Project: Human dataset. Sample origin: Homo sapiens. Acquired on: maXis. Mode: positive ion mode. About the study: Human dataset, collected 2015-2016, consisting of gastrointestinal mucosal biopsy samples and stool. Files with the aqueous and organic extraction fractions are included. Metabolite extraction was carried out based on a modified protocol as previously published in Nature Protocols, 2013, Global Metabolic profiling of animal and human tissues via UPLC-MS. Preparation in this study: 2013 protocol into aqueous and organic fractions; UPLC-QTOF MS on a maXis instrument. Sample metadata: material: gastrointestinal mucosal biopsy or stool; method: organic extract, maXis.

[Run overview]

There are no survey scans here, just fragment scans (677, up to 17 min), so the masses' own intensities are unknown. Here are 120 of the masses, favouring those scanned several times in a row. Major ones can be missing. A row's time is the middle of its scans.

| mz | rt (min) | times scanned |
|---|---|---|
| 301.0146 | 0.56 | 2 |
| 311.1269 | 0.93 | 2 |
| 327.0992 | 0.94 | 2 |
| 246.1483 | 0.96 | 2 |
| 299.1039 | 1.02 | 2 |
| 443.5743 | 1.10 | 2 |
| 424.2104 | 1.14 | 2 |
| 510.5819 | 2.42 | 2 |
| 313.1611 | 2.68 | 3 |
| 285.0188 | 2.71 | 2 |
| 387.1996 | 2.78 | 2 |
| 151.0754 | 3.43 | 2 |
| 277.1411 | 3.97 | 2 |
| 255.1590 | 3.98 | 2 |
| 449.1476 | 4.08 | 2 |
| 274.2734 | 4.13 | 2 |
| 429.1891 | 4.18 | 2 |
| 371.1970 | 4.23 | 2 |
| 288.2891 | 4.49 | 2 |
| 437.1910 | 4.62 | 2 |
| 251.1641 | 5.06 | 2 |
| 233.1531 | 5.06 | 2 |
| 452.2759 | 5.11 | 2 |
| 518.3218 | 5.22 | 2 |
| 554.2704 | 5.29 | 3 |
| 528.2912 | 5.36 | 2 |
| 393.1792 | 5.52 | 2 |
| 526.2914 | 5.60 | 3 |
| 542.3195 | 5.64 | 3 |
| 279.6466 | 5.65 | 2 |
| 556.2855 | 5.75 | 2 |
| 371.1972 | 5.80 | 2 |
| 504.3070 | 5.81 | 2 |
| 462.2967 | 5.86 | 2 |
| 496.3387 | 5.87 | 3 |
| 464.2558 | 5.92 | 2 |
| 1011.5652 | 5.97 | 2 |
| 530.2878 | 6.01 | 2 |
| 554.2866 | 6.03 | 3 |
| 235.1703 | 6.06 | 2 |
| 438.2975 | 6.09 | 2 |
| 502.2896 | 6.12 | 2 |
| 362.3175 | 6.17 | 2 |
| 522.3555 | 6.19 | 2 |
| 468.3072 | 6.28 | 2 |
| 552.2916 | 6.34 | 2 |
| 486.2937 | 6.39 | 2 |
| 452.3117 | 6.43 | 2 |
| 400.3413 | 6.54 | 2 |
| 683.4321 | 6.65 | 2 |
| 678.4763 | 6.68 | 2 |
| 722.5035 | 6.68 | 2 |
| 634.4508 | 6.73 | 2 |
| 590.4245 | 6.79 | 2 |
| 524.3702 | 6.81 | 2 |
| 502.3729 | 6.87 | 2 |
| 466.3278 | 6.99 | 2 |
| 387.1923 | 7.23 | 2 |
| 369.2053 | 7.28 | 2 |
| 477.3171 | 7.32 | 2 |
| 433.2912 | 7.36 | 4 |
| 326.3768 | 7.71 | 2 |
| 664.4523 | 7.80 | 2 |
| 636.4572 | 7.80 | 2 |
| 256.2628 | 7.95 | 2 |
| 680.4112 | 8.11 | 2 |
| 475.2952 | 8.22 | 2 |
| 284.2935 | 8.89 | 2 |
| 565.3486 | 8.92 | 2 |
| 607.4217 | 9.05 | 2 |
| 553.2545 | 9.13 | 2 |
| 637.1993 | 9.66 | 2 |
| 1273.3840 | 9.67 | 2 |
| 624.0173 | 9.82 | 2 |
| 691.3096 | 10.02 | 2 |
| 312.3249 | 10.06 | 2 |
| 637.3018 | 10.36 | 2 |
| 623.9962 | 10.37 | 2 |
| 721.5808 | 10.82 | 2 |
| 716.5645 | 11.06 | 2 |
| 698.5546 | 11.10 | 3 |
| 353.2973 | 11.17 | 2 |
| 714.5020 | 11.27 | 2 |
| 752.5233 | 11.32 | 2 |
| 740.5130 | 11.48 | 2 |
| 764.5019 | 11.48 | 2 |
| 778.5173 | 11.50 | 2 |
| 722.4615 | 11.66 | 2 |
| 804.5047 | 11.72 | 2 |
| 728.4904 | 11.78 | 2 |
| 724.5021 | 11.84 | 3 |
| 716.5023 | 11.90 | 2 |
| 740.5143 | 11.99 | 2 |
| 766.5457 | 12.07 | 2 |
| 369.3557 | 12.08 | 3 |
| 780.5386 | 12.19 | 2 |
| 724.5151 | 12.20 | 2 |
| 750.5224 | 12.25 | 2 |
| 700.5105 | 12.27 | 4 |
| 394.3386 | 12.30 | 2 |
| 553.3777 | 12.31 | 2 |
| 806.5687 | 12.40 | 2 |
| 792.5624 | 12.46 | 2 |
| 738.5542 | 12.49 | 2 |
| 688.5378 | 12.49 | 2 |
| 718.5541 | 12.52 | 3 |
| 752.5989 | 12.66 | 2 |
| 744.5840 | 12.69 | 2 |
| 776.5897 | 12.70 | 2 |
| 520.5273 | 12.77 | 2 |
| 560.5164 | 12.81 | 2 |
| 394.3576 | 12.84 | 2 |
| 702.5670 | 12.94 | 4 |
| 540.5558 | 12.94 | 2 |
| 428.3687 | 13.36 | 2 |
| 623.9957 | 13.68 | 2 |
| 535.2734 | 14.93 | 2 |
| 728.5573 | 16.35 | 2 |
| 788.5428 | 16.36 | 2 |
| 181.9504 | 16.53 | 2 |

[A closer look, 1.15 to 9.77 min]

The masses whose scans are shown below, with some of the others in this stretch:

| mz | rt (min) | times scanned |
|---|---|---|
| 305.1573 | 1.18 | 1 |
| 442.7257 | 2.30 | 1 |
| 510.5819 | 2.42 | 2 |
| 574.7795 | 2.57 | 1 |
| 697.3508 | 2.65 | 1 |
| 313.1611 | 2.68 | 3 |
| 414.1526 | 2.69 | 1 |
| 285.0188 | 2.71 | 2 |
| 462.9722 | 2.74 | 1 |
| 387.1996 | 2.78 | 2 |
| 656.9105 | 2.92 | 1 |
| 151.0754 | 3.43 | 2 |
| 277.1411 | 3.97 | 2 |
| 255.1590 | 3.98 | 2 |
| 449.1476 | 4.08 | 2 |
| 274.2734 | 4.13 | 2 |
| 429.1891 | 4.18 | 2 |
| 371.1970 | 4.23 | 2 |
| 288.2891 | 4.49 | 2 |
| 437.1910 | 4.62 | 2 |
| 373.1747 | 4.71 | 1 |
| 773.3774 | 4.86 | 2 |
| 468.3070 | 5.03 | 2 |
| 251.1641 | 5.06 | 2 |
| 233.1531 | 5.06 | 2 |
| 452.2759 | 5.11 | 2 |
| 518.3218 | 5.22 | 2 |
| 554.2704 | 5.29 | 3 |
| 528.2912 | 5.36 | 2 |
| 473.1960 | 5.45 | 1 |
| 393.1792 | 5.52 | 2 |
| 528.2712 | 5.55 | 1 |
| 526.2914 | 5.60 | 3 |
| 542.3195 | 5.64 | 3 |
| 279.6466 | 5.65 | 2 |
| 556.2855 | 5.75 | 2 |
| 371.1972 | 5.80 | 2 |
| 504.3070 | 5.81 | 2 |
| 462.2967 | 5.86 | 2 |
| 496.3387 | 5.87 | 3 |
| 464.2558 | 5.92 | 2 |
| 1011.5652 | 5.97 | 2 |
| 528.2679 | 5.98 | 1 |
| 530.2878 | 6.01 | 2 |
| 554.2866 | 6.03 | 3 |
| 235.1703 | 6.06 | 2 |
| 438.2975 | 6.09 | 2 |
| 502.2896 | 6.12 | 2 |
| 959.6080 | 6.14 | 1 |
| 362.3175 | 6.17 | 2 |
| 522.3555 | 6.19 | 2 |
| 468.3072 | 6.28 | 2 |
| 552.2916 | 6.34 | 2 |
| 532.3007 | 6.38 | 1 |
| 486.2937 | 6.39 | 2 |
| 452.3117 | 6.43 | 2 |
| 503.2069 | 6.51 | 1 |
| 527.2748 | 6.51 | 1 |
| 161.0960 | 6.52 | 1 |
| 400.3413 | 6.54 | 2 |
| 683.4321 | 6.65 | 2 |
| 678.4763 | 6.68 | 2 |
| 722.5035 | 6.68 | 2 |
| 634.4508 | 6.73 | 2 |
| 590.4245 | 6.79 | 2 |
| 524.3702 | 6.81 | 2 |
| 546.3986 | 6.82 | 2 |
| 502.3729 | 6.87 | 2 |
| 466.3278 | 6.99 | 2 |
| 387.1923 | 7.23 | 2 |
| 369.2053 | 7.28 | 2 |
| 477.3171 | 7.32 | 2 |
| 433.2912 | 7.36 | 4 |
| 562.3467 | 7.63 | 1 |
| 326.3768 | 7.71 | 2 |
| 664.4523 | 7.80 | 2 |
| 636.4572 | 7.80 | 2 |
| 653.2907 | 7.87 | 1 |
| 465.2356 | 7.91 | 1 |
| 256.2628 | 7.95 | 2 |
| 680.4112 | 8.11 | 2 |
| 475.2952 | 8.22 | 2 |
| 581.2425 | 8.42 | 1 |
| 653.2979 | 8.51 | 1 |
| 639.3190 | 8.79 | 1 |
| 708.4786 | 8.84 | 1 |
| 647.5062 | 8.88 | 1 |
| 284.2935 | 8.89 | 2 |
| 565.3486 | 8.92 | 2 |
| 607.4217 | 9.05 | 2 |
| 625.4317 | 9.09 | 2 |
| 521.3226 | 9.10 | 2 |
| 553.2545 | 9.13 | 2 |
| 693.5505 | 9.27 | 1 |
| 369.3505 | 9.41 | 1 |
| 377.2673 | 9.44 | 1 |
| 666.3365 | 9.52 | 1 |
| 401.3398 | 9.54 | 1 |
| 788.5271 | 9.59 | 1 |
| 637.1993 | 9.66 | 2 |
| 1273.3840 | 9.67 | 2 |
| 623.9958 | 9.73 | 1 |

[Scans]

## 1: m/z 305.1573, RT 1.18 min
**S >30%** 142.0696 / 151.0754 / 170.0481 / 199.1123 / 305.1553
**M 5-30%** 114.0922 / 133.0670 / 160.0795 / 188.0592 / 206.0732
Small ions: 114.0922 C6H12NO+. Formula: undetermined. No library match.

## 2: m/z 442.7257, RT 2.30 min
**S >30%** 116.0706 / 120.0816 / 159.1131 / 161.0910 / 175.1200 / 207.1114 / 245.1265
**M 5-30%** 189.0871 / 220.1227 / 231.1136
Small ions: 161.0910 C6H13N2O3+, 120.0816 C8H10N+, 116.0706 C5H10NO2+. Commonly read as 120.0816 (phenylalanine immonium), though other structures fit. Formula: undetermined. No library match.

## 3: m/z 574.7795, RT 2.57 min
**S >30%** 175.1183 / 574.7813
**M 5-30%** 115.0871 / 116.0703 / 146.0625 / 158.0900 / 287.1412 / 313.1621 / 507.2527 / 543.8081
Small ions: 116.0703 C5H10NO2+, 115.0871 C5H11N2O+. Formula: undetermined. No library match.

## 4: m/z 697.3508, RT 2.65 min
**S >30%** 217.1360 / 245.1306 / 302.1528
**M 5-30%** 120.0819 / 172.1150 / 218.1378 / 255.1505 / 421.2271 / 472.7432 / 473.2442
Small ions: 120.0819 C8H10N+. Commonly read as 120.0819 (phenylalanine immonium), though other structures fit. Formula: undetermined. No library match.

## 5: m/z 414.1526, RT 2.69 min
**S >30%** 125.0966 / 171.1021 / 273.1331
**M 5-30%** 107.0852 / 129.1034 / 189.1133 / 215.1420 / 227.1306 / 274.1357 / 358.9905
Neutral losses: C2H8NO4P to 273.1331. Small ions: 129.1034 C6H13N2O+, 107.0852 C8H11+. Formula: undetermined. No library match.

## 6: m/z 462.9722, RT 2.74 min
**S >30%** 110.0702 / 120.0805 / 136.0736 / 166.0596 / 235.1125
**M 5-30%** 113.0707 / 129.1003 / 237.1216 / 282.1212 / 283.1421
Small ions: 120.0805 C8H10N+, 113.0707 C5H9N2O+. Commonly read as 120.0805 (phenylalanine immonium), though other structures fit. Formula: undetermined. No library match.

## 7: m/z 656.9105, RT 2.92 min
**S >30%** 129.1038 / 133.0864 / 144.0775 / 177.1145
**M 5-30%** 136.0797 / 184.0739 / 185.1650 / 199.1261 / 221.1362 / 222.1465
Formula: undetermined. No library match.

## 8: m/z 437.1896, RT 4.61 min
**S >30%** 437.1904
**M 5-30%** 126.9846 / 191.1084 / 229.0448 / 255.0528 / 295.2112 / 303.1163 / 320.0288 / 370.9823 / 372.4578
Ion formula probably C24H30NaO6+. This scan alone may not settle the call.

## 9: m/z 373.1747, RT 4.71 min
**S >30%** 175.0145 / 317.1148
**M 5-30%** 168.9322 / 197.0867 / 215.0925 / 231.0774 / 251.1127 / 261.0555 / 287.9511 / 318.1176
Neutral losses: C4H8 to 317.1148. Formula: undetermined. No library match.

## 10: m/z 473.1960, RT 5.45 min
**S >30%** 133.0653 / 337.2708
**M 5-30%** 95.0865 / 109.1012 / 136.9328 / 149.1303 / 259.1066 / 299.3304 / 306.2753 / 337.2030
Small ions: 109.1012 C8H13+, 95.0865 C7H11+. Formula: undetermined. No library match.

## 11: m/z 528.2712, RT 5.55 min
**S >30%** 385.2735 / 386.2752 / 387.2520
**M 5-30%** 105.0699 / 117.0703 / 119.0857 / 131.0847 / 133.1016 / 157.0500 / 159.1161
Neutral losses: C2H8NO4P to 387.2520. Small ions: 133.1016 C10H13+, 119.0857 C9H11+, 117.0703 C9H9+, 105.0699 C8H9+. Candidate ion formulas, none certain: C26H43NO8P+, score 0.22. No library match.

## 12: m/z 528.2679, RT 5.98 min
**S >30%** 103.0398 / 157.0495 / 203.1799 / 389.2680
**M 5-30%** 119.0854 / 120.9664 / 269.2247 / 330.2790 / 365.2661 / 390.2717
Ion formula probably C24H44NNaO8P+.
Peaks:
  103.0398 C4H7O3+
  119.0854 C9H11+
  157.0495 C7H9O4+
  203.1799 C15H23+
  389.2680 C22H38NaO4+

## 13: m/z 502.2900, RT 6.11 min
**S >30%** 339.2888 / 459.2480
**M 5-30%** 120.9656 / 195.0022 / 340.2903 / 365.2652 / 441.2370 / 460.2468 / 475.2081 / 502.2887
C23H46NO7P, [M+Na]+: LPE 18:1 or an isomer (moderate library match).
Peaks:
  195.0022 C3H9NaO6P+
  441.2370 C21H39NaO6P+ (loss of C2H7NO)
  459.2480 C21H41NaO7P+ (loss of C2H5N)
  460.2468 C20H40NNaO7P+ (loss of C3H6)
  502.2887 C23H46NNaO7P+ (precursor)

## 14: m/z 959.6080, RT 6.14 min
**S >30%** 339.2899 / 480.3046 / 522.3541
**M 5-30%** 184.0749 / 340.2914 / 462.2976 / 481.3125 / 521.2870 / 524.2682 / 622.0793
Elutes with scan 13, and together they fit one molecule, C23H46NO7P, as [M+Na]+ there and [2M+H]+ here. So this ion is probably C46H93N2O14P2+.

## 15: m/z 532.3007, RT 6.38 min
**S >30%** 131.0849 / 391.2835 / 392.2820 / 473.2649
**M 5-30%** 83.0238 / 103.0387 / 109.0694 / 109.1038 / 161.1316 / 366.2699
Ion formula probably C26H47NO8P+. This scan alone may not settle the call.

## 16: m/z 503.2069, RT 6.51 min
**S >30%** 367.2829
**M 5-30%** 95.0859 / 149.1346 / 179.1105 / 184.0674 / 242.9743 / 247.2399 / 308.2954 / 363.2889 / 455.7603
Small ions: 95.0859 C7H11+. Formula: undetermined. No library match.

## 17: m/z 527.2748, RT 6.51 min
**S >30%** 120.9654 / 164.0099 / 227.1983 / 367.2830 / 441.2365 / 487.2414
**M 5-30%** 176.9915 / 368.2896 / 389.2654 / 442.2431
Formula: undetermined. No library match.

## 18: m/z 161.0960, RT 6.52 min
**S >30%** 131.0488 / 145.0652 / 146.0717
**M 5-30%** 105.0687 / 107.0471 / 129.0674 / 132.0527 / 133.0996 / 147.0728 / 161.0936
Ion formula probably C11H13O+. Possibly formed in the source.
Peaks:
  105.0687 C8H9+ (loss of C3H4O)
  131.0488 C9H7O+ (loss of C2H6)
  145.0652 C10H9O+ (loss of CH4)

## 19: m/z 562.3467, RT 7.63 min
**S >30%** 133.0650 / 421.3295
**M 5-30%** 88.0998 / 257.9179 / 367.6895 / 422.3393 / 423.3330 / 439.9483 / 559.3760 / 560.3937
Ion formula probably C28H53NO8P+. This scan alone may not settle the call.

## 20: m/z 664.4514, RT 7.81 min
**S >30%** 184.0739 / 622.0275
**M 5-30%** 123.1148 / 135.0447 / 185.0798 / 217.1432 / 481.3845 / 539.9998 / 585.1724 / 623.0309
Ion formula probably C34H67NO9P+. This scan alone may not settle the call.
Peaks:
  135.0447 C8H7O2+
  184.0739 C5H15NO4P+
  217.1432 C11H21O4+

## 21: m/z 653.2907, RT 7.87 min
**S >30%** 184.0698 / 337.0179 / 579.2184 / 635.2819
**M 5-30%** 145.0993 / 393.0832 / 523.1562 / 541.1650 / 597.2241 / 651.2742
Neutral losses: H2O to 635.2819. Candidate ion formulas, none certain: C31H45N2O13+, score 0.28. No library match.

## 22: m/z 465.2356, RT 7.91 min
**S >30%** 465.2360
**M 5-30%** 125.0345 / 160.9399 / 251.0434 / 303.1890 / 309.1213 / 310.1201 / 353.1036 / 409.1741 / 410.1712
Ion formula probably C25H34N2NaO5+. This ion alone may not settle the call.

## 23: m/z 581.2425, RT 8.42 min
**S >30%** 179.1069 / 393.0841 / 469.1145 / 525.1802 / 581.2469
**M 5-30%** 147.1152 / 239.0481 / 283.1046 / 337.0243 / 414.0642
Neutral losses: C4H8 to 525.1802. Formula: undetermined. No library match.

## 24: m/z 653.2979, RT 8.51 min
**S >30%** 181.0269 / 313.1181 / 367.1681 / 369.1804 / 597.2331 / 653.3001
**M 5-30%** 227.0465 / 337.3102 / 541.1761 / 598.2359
Neutral losses: C4H8 to 597.2331. Formula: undetermined. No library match.

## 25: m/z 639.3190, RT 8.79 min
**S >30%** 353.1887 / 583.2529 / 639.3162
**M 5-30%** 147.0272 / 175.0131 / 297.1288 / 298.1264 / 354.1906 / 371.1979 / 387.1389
Formula: undetermined. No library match.

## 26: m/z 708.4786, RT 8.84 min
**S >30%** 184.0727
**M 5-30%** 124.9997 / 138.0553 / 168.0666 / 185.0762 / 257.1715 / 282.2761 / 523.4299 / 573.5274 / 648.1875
Likely the lipid PC 28:1;O2 (C36H71NO10P, [M]+).
Peaks:
  124.9997 C2H6O4P+
  138.0553 C7H8NO2+
  168.0666 C8H10NO3+
  184.0727 C5H15NO4P+

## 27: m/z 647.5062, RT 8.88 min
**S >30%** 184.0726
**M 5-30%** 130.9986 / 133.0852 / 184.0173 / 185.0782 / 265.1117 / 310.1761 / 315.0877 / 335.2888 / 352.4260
C35H72N2O6P+; most likely C35H71N2O6P as [M+H]+. No structure assigned. This scan alone may not settle the call.
Peaks:
  184.0173 C7H7NO3P+
  184.0726 C5H15NO4P+
  310.1761 C13H29NO5P+

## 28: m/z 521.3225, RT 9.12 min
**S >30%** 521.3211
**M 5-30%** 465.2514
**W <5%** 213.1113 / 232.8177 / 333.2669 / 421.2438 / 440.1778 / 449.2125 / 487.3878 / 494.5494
Ion formula probably C31H46NaO5+. This ion alone may not settle the call.

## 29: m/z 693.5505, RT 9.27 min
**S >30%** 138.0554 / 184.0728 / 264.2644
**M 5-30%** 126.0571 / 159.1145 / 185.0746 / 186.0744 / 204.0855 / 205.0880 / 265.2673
Tentatively the lipid PC O-29:1 (C37H74NO7P, [M+NH4]+).
Peaks:
  138.0554 C7H8NO2+
  184.0728 C5H15NO4P+

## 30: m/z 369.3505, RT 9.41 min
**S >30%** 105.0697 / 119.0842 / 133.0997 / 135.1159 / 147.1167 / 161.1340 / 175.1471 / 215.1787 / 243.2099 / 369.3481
The ion is C27H45+. Likely class: Steroids and steroid derivatives.
Peaks:
  105.0697 C8H9+
  119.0842 C9H11+
  135.1159 C10H15+
  147.1167 C11H15+
  175.1471 C13H19+
  215.1787 C16H23+
  243.2099 C18H27+
  369.3481 C27H45+ (precursor)

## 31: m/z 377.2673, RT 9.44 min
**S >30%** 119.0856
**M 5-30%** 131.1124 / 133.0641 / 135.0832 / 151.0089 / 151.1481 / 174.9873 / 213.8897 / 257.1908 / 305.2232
Ion formula probably C23H37O4+.
Peaks:
  119.0856 C9H11+
  133.0641 C9H9O+
  151.1481 C11H19+
  257.1908 C18H25O+

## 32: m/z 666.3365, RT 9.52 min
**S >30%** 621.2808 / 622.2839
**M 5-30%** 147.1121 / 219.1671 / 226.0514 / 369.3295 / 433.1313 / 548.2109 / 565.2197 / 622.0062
Neutral losses: C2H7N to 621.2808. Small ions: 147.1121 C6H15N2O2+. Formula: undetermined. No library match.

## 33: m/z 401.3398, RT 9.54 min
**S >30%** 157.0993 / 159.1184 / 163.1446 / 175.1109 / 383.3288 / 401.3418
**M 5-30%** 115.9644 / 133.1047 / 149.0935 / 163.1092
The ion is C27H45O2+. Some main peaks are unassigned, so the spectrum may be mixed.

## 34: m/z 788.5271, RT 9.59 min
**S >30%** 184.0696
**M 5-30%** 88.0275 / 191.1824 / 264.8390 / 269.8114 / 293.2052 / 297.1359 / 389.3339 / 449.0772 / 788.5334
Ion formula probably C45H75NO8P+. This scan alone may not settle the call.

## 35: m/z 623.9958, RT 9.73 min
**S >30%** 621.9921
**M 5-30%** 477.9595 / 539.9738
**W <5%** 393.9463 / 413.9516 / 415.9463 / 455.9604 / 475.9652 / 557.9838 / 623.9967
Likely inorganic or metal-containing ion.

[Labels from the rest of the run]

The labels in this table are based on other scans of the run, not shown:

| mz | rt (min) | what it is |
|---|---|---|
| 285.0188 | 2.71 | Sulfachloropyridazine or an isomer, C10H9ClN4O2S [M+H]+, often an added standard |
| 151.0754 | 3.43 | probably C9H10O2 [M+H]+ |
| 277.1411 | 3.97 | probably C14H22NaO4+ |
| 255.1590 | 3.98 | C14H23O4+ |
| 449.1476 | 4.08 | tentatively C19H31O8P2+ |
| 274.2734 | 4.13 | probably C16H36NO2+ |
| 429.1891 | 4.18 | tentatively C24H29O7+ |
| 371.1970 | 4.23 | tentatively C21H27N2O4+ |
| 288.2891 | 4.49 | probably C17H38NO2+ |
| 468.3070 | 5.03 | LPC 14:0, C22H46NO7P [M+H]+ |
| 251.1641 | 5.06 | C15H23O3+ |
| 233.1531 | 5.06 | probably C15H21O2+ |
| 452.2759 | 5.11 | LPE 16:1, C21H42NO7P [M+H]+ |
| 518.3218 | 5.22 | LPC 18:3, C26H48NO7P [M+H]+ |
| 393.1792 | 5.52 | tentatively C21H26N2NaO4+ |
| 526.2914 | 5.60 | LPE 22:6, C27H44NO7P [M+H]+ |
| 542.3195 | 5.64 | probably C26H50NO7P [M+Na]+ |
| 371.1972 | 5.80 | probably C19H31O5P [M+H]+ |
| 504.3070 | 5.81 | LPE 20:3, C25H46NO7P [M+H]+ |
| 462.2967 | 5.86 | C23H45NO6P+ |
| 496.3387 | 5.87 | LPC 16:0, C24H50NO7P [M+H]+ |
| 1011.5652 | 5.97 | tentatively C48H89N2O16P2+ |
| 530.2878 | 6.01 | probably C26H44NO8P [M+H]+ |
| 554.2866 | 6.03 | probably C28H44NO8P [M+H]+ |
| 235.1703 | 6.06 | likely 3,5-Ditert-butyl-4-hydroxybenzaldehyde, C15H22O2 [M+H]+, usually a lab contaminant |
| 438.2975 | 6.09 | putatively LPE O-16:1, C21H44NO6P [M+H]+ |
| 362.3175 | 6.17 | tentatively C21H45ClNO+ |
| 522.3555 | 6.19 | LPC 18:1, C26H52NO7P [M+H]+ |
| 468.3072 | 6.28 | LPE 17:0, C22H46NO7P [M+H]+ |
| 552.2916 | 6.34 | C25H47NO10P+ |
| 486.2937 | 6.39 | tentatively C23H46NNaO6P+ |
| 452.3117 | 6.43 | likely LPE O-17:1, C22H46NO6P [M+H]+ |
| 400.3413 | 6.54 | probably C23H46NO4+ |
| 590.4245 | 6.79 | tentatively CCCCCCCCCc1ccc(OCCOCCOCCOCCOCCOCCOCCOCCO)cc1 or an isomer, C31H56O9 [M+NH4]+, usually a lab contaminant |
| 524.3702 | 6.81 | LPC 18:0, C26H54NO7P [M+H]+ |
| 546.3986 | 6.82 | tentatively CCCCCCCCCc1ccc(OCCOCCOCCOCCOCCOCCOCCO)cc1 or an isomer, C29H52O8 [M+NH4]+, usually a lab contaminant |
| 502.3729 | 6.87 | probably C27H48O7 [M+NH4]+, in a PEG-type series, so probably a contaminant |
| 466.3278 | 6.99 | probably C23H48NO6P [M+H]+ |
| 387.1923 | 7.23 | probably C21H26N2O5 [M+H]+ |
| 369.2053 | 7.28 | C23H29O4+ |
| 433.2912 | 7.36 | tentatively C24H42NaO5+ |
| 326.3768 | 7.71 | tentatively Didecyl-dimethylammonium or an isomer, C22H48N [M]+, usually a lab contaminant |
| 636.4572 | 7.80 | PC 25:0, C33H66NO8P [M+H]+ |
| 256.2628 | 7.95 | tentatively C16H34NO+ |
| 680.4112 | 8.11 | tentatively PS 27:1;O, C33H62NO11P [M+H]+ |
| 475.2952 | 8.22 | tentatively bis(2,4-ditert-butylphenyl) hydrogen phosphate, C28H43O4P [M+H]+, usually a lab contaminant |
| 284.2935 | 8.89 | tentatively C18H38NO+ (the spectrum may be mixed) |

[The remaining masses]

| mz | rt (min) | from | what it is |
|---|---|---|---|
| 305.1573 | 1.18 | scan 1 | not assigned |
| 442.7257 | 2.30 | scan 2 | not assigned |
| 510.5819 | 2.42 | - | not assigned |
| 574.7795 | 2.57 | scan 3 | not assigned |
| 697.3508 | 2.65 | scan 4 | not assigned |
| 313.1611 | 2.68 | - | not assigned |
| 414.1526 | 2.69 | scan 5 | not assigned |
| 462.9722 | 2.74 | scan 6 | not assigned |
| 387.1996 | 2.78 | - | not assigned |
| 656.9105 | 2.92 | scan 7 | not assigned |
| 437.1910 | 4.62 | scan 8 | tentatively C24H30NaO6+ |
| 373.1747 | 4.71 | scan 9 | not assigned |
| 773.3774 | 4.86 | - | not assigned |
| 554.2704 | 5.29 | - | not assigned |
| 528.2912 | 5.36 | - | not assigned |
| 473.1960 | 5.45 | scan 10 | not assigned |
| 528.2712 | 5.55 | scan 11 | not assigned |
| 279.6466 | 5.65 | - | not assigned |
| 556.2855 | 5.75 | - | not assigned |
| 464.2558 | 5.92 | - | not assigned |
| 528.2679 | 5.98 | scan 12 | tentatively C24H44NNaO8P+ |
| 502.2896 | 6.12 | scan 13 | tentatively LPE 18:1 or an isomer, C23H46NO7P [M+Na]+ |
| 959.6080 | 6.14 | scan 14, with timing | probably [2M+H]+ of the molecule that gives 502.2896 (tentatively LPE 18:1 or an isomer) |
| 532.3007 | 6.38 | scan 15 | tentatively C26H47NO8P+ |
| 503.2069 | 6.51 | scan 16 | not assigned |
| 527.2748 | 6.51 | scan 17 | not assigned |
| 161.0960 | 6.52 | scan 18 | tentatively C11H13O+ |
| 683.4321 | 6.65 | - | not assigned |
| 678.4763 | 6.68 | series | likely a PEG-type polymer or detergent, in a series with steps of C2H4O |
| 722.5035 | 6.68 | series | likely a PEG-type polymer or detergent, in a series with steps of C2H4O |
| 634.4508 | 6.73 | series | likely a PEG-type polymer or detergent, in a series with steps of C2H4O |
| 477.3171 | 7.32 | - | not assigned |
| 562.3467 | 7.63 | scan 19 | tentatively C28H53NO8P+ |
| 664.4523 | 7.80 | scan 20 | tentatively C34H67NO9P+ |
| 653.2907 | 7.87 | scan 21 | not assigned |
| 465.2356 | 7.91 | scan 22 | tentatively C25H34N2NaO5+ |
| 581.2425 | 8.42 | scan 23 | not assigned |
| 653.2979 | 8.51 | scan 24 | not assigned |
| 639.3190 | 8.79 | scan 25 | not assigned |
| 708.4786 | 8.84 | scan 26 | likely PC 28:1;O2, C36H71NO10P [M]+ |
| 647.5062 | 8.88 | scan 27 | probably C35H71N2O6P [M+H]+ |
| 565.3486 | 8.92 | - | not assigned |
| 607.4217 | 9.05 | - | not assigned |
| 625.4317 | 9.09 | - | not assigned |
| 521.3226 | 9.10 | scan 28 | tentatively C31H46NaO5+ |
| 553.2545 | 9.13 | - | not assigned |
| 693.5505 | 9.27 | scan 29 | tentatively PC O-29:1, C37H74NO7P [M+NH4]+ |
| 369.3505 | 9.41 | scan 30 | C27H45+ |
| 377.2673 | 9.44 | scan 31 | tentatively C23H37O4+ |
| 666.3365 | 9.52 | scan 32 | not assigned |
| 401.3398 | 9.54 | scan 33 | probably C27H45O2+ (the spectrum may be mixed) |
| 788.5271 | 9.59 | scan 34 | tentatively C45H75NO8P+ |
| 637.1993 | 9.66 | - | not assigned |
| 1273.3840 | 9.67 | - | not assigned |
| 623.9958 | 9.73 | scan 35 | probably an inorganic or metal-containing ion |

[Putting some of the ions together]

- At 6.12 min, 2 masses probably come from one molecule, tentatively LPE 18:1 or an isomer (C23H46NO7P): 502.2896 [M+Na]+ and 959.6080 [2M+H]+.